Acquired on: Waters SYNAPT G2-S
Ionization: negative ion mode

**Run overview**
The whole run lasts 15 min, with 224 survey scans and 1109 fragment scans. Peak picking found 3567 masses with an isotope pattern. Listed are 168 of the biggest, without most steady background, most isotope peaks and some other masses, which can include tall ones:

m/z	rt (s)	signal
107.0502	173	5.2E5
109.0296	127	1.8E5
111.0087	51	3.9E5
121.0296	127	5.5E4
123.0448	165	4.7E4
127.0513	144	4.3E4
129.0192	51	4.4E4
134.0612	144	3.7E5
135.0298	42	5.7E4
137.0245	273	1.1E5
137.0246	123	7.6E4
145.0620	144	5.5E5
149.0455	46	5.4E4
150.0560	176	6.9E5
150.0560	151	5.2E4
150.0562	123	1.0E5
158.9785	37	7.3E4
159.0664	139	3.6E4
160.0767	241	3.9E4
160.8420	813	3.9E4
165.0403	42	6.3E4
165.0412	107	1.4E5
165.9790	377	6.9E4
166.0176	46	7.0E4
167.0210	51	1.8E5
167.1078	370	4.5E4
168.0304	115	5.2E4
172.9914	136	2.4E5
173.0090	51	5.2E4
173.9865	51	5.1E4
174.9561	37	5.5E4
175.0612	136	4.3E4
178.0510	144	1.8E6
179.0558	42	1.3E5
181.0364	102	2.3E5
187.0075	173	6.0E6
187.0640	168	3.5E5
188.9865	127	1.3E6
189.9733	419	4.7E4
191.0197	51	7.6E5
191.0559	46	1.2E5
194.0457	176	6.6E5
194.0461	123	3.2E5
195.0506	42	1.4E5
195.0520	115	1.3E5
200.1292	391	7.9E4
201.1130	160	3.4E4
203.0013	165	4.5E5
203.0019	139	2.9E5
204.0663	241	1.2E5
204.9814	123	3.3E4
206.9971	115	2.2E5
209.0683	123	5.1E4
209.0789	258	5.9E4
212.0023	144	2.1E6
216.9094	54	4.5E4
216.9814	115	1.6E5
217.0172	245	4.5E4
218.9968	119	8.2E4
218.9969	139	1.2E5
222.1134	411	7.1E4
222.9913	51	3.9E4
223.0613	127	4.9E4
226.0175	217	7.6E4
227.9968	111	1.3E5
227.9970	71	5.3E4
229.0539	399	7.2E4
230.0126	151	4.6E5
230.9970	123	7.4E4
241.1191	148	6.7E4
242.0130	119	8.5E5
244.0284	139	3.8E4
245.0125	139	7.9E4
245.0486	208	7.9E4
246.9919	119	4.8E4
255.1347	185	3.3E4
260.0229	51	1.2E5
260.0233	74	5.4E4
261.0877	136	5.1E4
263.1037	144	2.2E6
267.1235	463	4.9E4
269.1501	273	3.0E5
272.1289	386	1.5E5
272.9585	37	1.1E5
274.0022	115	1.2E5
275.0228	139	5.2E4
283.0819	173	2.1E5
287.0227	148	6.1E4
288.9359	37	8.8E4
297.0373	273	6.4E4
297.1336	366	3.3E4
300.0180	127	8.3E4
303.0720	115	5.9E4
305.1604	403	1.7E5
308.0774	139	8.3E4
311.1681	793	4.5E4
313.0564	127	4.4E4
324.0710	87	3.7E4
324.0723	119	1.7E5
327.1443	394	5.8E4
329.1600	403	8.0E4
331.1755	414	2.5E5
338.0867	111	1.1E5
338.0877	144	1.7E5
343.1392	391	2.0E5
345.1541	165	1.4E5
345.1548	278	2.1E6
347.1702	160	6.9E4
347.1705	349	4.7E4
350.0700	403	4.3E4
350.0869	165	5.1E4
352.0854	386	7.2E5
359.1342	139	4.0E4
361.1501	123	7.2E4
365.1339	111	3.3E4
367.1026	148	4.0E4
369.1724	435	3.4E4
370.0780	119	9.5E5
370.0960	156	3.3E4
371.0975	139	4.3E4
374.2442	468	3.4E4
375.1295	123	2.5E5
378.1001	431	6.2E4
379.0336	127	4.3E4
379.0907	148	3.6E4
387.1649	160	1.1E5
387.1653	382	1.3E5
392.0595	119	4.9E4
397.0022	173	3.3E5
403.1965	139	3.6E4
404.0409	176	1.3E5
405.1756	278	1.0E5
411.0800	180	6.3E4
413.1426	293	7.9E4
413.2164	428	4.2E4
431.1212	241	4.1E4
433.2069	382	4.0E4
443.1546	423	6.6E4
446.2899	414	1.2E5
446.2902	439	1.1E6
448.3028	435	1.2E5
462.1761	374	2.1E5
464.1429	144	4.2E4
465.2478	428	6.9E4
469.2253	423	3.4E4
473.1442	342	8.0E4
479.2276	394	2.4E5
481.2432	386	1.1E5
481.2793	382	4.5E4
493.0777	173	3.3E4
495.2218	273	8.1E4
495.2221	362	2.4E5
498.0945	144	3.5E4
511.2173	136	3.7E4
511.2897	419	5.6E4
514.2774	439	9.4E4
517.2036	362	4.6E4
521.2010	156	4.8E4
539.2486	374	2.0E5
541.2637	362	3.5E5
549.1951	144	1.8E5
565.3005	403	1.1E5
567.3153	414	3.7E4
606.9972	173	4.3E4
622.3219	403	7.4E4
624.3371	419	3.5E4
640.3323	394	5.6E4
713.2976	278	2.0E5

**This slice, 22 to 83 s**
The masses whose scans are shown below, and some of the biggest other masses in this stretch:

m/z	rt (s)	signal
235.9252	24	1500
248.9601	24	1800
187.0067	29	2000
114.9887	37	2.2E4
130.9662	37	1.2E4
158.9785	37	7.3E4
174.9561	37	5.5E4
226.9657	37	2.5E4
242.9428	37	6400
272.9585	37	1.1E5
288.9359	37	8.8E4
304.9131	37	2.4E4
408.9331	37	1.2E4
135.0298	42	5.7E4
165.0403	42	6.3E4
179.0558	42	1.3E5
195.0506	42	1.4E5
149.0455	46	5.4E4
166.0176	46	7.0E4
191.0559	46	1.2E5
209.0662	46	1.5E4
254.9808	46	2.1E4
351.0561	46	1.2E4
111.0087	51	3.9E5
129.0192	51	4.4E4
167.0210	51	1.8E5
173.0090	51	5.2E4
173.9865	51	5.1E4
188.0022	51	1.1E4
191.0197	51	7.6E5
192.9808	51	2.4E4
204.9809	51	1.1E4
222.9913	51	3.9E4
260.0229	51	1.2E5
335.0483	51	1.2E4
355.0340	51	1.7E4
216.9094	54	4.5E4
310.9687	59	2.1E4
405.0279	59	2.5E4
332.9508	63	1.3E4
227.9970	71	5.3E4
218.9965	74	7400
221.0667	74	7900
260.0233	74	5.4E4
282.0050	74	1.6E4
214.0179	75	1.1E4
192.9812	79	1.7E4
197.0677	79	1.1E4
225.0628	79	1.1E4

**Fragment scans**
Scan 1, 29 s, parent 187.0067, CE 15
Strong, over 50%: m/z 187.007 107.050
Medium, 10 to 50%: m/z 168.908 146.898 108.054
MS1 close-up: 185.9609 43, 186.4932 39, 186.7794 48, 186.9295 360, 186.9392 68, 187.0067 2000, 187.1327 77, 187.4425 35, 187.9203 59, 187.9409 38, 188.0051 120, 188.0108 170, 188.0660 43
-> Likely formula C7H8O4S ([M-H]-, ion C7H7O4S-).

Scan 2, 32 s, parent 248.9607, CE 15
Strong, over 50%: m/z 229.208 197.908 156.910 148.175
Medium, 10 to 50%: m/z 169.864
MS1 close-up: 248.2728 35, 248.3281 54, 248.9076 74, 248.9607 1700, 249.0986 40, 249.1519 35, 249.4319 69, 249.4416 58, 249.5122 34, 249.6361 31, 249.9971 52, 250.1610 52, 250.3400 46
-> Likely inorganic or metal-containing ion. This scan alone may not settle the call. Confidence 0.78.

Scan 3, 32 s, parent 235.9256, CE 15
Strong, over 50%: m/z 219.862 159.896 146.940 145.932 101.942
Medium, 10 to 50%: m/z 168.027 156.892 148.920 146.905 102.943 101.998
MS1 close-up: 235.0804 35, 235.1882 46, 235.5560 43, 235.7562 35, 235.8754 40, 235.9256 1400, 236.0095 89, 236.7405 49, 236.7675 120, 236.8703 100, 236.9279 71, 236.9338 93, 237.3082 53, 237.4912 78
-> Likely inorganic or metal-containing ion. This scan alone may not settle the call. Confidence 0.78.

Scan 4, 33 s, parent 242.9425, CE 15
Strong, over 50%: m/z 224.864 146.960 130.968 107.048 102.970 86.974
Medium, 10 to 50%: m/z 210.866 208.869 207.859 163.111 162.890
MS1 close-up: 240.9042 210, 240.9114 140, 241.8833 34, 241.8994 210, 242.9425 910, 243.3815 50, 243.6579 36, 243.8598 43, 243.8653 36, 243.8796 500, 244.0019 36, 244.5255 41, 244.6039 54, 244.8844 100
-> Likely inorganic or metal-containing ion. Confidence 0.80.

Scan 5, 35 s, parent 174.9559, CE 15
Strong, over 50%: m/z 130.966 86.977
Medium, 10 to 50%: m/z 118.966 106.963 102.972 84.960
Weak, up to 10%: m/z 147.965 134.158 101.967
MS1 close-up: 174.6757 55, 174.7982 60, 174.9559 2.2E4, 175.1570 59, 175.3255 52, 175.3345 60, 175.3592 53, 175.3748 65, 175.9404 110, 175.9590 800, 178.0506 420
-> Likely calcium adduct ion: CaC4H2NO3Na-. Confidence 0.55.

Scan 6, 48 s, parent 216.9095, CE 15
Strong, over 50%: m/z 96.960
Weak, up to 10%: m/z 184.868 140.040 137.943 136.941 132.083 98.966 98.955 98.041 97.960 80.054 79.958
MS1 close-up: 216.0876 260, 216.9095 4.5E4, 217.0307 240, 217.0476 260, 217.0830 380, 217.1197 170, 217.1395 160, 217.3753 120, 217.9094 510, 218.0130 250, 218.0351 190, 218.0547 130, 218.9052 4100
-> Likely inorganic or metal-containing ion. This scan alone may not settle the call. Confidence 0.78.

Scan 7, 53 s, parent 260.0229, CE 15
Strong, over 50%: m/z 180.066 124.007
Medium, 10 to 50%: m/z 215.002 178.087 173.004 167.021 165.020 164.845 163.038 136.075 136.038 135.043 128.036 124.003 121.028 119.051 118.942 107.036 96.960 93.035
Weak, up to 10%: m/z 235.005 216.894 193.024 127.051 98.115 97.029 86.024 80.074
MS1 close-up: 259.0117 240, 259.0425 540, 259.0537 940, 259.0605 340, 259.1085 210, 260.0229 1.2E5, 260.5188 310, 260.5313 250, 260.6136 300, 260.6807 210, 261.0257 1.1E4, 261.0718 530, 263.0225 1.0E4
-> Best ion formula, uncertain: C9H10NO6S-. Confidence 0.58.
Fragment ions:
m/z 215.002 C8H7O5S- (CH3NO lost)
m/z 180.066 C9H10NO3- (SO3 lost)
m/z 165.020 C8H5O4- (CH5NO2S lost)
m/z 128.036 C5H6NO3-
m/z 124.007 C2H6NO3S-
m/z 119.051 C8H7O-
m/z 107.036 C3H7O4-
m/z 97.029 C5H5O2-
m/z 96.960 HO4S-
m/z 93.035 C6H5O-
m/z 86.024 C3H4NO2-

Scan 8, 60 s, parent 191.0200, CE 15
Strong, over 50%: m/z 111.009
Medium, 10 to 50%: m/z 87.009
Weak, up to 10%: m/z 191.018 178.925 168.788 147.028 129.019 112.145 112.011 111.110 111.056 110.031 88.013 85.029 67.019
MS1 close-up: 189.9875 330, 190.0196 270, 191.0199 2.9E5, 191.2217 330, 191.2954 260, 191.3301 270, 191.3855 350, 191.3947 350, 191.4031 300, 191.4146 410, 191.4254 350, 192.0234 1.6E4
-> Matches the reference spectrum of Citric acid. Formula C6H8O7, ion [M-H]-, structure O=C(O)CC(O)(CC(=O)O)C(=O)O. Class: Carboxylic acids and derivatives.
Fragment ions:
m/z 191.018 C6H7O7- (precursor)
m/z 129.019 C5H5O4- (CH2O3 lost)
m/z 111.009 C5H3O3- (CH4O4 lost)
m/z 87.009 C3H3O3-
m/z 85.029 C4H5O2-
m/z 67.019 C4H3O-

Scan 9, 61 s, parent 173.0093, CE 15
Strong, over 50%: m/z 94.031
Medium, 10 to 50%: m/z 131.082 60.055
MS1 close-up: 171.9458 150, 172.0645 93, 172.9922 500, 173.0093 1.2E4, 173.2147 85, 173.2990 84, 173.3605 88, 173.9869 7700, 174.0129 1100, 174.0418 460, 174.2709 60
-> Ion formula C6H5O6-; adduct and structure open. This scan alone may not settle the call. Much of the strong signal is not assigned to this ion.

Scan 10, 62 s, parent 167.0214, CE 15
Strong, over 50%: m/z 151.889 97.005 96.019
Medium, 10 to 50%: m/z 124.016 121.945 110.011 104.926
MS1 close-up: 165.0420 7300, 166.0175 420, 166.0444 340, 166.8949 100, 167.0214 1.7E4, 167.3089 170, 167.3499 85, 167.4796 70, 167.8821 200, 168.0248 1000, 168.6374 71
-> Tentatively Uric acid, O=c1[nH]c(=O)c2[nH]c(O)nc2[nH]1 (C5H4N4O3, [M-H]-). Confidence 0.62.
Possible structures for C5H4N4O3 [M-H]- (probability):
Uric acid, O=c1[nH]c(=O)c2[nH]c(O)nc2[nH]1: 0.62
2,4-dihydro-1H-pyrazolo[4,3-d]pyrimidine-3,5,7-trione, O=c1[nH]c(=O)c2[nH][nH]c(=O)c2[nH]1: 0.08
7-oxido-3,7-dihydropurin-7-ium-2,6-dione, O=c1[nH]c2c(c(=O)[nH]1)[NH+]([O-])C=N2: 0.05
none of these: 0.25
Fragment ions:
m/z 124.016 C4H2N3O2- (HNCO lost)
m/z 97.005 C3HN2O2- (C2H2N2O lost)
m/z 96.019 C3H2N3O- (C2HNO2 lost)

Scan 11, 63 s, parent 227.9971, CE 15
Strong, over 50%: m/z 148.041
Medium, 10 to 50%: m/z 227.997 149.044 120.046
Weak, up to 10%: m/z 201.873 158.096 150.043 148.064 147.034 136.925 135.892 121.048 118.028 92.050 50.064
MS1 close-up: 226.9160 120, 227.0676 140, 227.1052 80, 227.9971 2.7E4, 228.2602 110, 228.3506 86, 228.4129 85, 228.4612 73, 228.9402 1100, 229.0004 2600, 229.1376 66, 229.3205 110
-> Likely formula C8H7NO5S ([M-H]-, ion C8H6NO5S-). Confidence 0.99.
Possible structures for C8H7NO5S [M-H]- (probability):
(2-oxo-1,3-dihydroindol-5-yl) hydrogen sulfate, O=C1Cc2cc(OS(=O)(=O)O)ccc2N1: 0.22
(5-hydroxy-1H-indol-6-yl) hydrogen sulfate, O=S(=O)(O)Oc1cc2[nH]ccc2cc1O: 0.07
O=C1Cc2ccc(OS(=O)(=O)O)cc2N1 (in silico): 0.04
none of these: 0.67
Fragment ions:
m/z 227.997 C8H6NO5S- (precursor)
m/z 148.041 C8H6NO2- (SO3 lost)
m/z 120.046 C7H6NO-

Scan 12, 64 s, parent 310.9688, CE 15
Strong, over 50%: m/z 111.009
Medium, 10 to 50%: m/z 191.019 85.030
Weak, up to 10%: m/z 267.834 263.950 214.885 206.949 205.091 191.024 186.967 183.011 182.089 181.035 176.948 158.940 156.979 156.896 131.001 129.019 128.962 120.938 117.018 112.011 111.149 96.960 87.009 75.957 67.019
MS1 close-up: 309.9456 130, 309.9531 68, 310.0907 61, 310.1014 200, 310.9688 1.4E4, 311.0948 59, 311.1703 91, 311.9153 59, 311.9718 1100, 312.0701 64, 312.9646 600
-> No annotation.

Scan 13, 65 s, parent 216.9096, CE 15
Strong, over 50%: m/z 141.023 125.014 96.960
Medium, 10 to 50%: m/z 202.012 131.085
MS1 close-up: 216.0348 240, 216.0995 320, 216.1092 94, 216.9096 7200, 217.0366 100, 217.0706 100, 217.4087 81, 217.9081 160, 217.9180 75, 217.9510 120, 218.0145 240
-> Likely inorganic or metal-containing ion. This scan alone may not settle the call. Confidence 0.78.

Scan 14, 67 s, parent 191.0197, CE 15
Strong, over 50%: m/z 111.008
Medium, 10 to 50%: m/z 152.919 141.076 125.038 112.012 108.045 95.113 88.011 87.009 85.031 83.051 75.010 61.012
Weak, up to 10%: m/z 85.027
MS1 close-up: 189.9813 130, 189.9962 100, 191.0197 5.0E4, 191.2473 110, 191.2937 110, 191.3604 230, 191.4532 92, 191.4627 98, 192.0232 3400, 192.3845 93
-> Citric acid, O=C(O)CC(O)(CC(=O)O)C(=O)O or a close isomer (C6H8O7, [M-H]-). Confidence 0.95. Class: Carboxylic acids and derivatives.
Possible structures for C6H8O7 [M-H]- (probability):
Citric acid, O=C(O)CC(O)(CC(=O)O)C(=O)O: 0.44
4,5-dehydro-glucuronic acid, O=C(O)C1=C(O)C(O)C(O)C(O)O1: 0.04
2-(dioxiran-3-ylmethyl)-2-hydroxybutanedioic acid, O=C(O)CC(O)(CC1OO1)C(=O)O: 0.04
none of these: 0.48
Fragment ions:
m/z 111.008 C5H3O3- (CH4O4 lost)
m/z 87.009 C3H3O3-
m/z 75.010 C2H3O3-

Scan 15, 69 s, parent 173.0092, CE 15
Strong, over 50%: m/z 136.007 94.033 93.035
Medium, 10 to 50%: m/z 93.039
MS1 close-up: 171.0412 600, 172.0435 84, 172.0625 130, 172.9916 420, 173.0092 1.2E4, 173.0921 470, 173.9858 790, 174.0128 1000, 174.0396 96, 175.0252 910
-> Best ion formula, uncertain: C6H5O6-. This scan alone may not settle the call. Much of the strong signal is not assigned to this ion.

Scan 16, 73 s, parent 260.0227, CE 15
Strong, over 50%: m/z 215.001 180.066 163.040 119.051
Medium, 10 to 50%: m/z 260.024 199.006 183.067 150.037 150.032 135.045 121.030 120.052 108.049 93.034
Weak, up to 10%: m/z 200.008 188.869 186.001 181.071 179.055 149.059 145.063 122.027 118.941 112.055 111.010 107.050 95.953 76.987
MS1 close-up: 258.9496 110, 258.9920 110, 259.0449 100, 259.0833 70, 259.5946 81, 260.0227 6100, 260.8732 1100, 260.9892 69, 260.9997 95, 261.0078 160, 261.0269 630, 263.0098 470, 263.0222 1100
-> Ion formula C9H10NO6S-; adduct and structure open. Confidence 1.00. Class: Carboxylic acids and derivatives.
Fragment ions:
m/z 260.024 C9H10NO6S- (precursor)
m/z 215.001 C8H7O5S- (CH3NO lost)
m/z 199.006 C8H7O4S- (CH3NO2 lost)
m/z 180.066 C9H10NO3- (SO3 lost)
m/z 163.040 C9H7O3- (H3NO3S lost)
m/z 135.045 C8H7O2-
m/z 121.030 C7H5O2-
m/z 119.051 C8H7O-
m/z 107.050 C7H7O-
m/z 93.034 C6H5O-

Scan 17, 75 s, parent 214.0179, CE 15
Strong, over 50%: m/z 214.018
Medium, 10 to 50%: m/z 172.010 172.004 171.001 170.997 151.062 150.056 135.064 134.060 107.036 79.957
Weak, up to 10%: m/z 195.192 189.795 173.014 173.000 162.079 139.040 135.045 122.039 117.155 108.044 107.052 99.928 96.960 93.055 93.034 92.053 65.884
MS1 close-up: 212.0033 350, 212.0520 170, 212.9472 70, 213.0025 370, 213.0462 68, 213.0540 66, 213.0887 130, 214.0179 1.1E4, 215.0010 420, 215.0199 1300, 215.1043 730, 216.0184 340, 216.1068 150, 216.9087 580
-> Best ion formula, uncertain: C8H8NO4S-. This scan alone may not settle the call.

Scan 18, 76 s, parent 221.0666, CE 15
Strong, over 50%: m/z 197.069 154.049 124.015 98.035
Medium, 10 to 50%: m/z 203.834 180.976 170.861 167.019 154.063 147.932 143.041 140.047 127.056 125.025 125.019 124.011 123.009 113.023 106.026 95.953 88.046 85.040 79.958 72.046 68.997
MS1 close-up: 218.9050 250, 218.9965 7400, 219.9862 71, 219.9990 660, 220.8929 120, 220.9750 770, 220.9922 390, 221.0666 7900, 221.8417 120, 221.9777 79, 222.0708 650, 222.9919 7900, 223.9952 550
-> Formula candidates: C9H9N4O3-, score 0.09.

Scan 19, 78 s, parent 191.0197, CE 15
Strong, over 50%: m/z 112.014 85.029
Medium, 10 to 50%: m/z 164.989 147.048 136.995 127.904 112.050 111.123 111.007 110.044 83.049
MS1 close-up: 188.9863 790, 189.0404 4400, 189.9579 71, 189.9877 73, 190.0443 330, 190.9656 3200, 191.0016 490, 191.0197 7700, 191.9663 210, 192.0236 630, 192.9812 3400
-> Best ion formula, uncertain: C6H7O7-. Much of the strong signal is not assigned to this ion.

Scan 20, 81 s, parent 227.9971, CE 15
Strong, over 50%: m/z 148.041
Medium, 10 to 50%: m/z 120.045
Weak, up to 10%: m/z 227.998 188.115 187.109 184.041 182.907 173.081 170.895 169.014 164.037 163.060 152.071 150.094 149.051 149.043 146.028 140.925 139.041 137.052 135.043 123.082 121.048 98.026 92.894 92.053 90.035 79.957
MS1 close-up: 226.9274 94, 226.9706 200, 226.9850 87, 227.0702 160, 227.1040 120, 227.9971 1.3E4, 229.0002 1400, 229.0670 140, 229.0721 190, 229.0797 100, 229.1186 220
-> Likely formula C8H7NO5S ([M-H]-, ion C8H6NO5S-). This scan alone may not settle the call. Confidence 0.88.
Possible structures for C8H7NO5S [M-H]- (probability):
3-hydroxyindolin-2-one sulfate, O=S(=O)(O)OC1C(O)=Nc2ccccc21: 0.12
(2-oxo-1,3-dihydroindol-5-yl) hydrogen sulfate, O=C1Cc2cc(OS(=O)(=O)O)ccc2N1: 0.05
(5-hydroxy-1H-indol-6-yl) hydrogen sulfate, O=S(=O)(O)Oc1cc2[nH]ccc2cc1O: 0.03
none of these: 0.80
Fragment ions:
m/z 227.998 C8H6NO5S- (precursor)
m/z 148.041 C8H6NO2- (SO3 lost)
m/z 120.045 C7H6NO-

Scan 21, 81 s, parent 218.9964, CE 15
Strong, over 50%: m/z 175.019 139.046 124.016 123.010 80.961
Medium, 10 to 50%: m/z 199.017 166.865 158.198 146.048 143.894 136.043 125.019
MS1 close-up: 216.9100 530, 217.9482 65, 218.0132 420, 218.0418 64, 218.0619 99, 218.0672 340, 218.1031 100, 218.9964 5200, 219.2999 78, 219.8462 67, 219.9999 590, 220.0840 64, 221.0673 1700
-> Ion formula C7H7O6S-; adduct and structure open. This scan alone may not settle the call. Much of the strong signal is not assigned to this ion.

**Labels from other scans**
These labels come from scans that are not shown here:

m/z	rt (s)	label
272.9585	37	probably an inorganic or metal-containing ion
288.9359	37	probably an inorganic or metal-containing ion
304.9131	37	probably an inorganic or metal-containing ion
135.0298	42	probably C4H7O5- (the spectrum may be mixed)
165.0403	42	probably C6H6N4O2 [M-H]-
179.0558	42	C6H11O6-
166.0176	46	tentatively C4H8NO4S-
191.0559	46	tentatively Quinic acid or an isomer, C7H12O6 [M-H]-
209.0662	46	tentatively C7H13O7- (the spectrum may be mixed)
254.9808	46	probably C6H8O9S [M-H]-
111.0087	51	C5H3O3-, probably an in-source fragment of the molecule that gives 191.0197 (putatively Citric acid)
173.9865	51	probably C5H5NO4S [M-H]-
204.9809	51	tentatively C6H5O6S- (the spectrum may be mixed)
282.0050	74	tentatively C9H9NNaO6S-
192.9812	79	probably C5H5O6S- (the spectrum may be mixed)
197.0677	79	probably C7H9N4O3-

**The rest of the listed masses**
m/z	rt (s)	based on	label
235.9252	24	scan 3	probably an inorganic or metal-containing ion
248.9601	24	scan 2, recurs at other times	probably an inorganic or metal-containing ion (perhaps background, or a peak's tail)
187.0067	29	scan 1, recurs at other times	probably C7H8O4S [M-H]- (perhaps background, or a peak's tail)
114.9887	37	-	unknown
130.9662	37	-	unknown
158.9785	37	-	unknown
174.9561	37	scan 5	probably a calcium adduct ion
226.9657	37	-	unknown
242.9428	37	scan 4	probably an inorganic or metal-containing ion
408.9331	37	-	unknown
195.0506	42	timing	probably [M+HCOO]- of the molecule that gives 209.0662 (tentatively C5H10O5)
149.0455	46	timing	probably [M-H]- of the molecule that gives 209.0662 (tentatively C5H10O5)
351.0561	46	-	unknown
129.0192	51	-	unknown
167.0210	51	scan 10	tentatively Uric acid, C5H4N4O3 [M-H]-
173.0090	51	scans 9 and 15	probably C6H5O6- (the spectrum may be mixed)
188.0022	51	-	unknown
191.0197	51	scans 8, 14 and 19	putatively Citric acid, C6H8O7 [M-H]-
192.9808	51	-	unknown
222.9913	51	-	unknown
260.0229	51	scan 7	tentatively C9H10NO6S-
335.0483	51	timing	probably [2M-H]- of the molecule that gives 167.0210 (tentatively Uric acid)
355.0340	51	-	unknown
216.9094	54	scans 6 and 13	probably an inorganic or metal-containing ion
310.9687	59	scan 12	unknown
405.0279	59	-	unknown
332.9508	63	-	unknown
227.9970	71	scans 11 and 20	probably C8H7NO5S [M-H]-
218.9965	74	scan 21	probably C7H7O6S- (the spectrum may be mixed)
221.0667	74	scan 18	unknown
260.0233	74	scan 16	C9H10NO6S-
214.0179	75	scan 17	tentatively C8H8NO4S-
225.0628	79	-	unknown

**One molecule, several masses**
- At 46 s, 3 masses probably come from one molecule, C5H10O5: 209.0662 [M+CH3COO]-, 149.0455 [M-H]- and 195.0506 [M+HCOO]-.
- At 51 s, 2 masses probably come from one molecule, putatively Citric acid (C6H8O7): 191.0197 [M-H]- and 111.0087 fragment.
- At 51 s, 2 masses probably come from one molecule, tentatively Uric acid (C5H4N4O3): 167.0210 [M-H]- and 335.0483 [2M-H]-.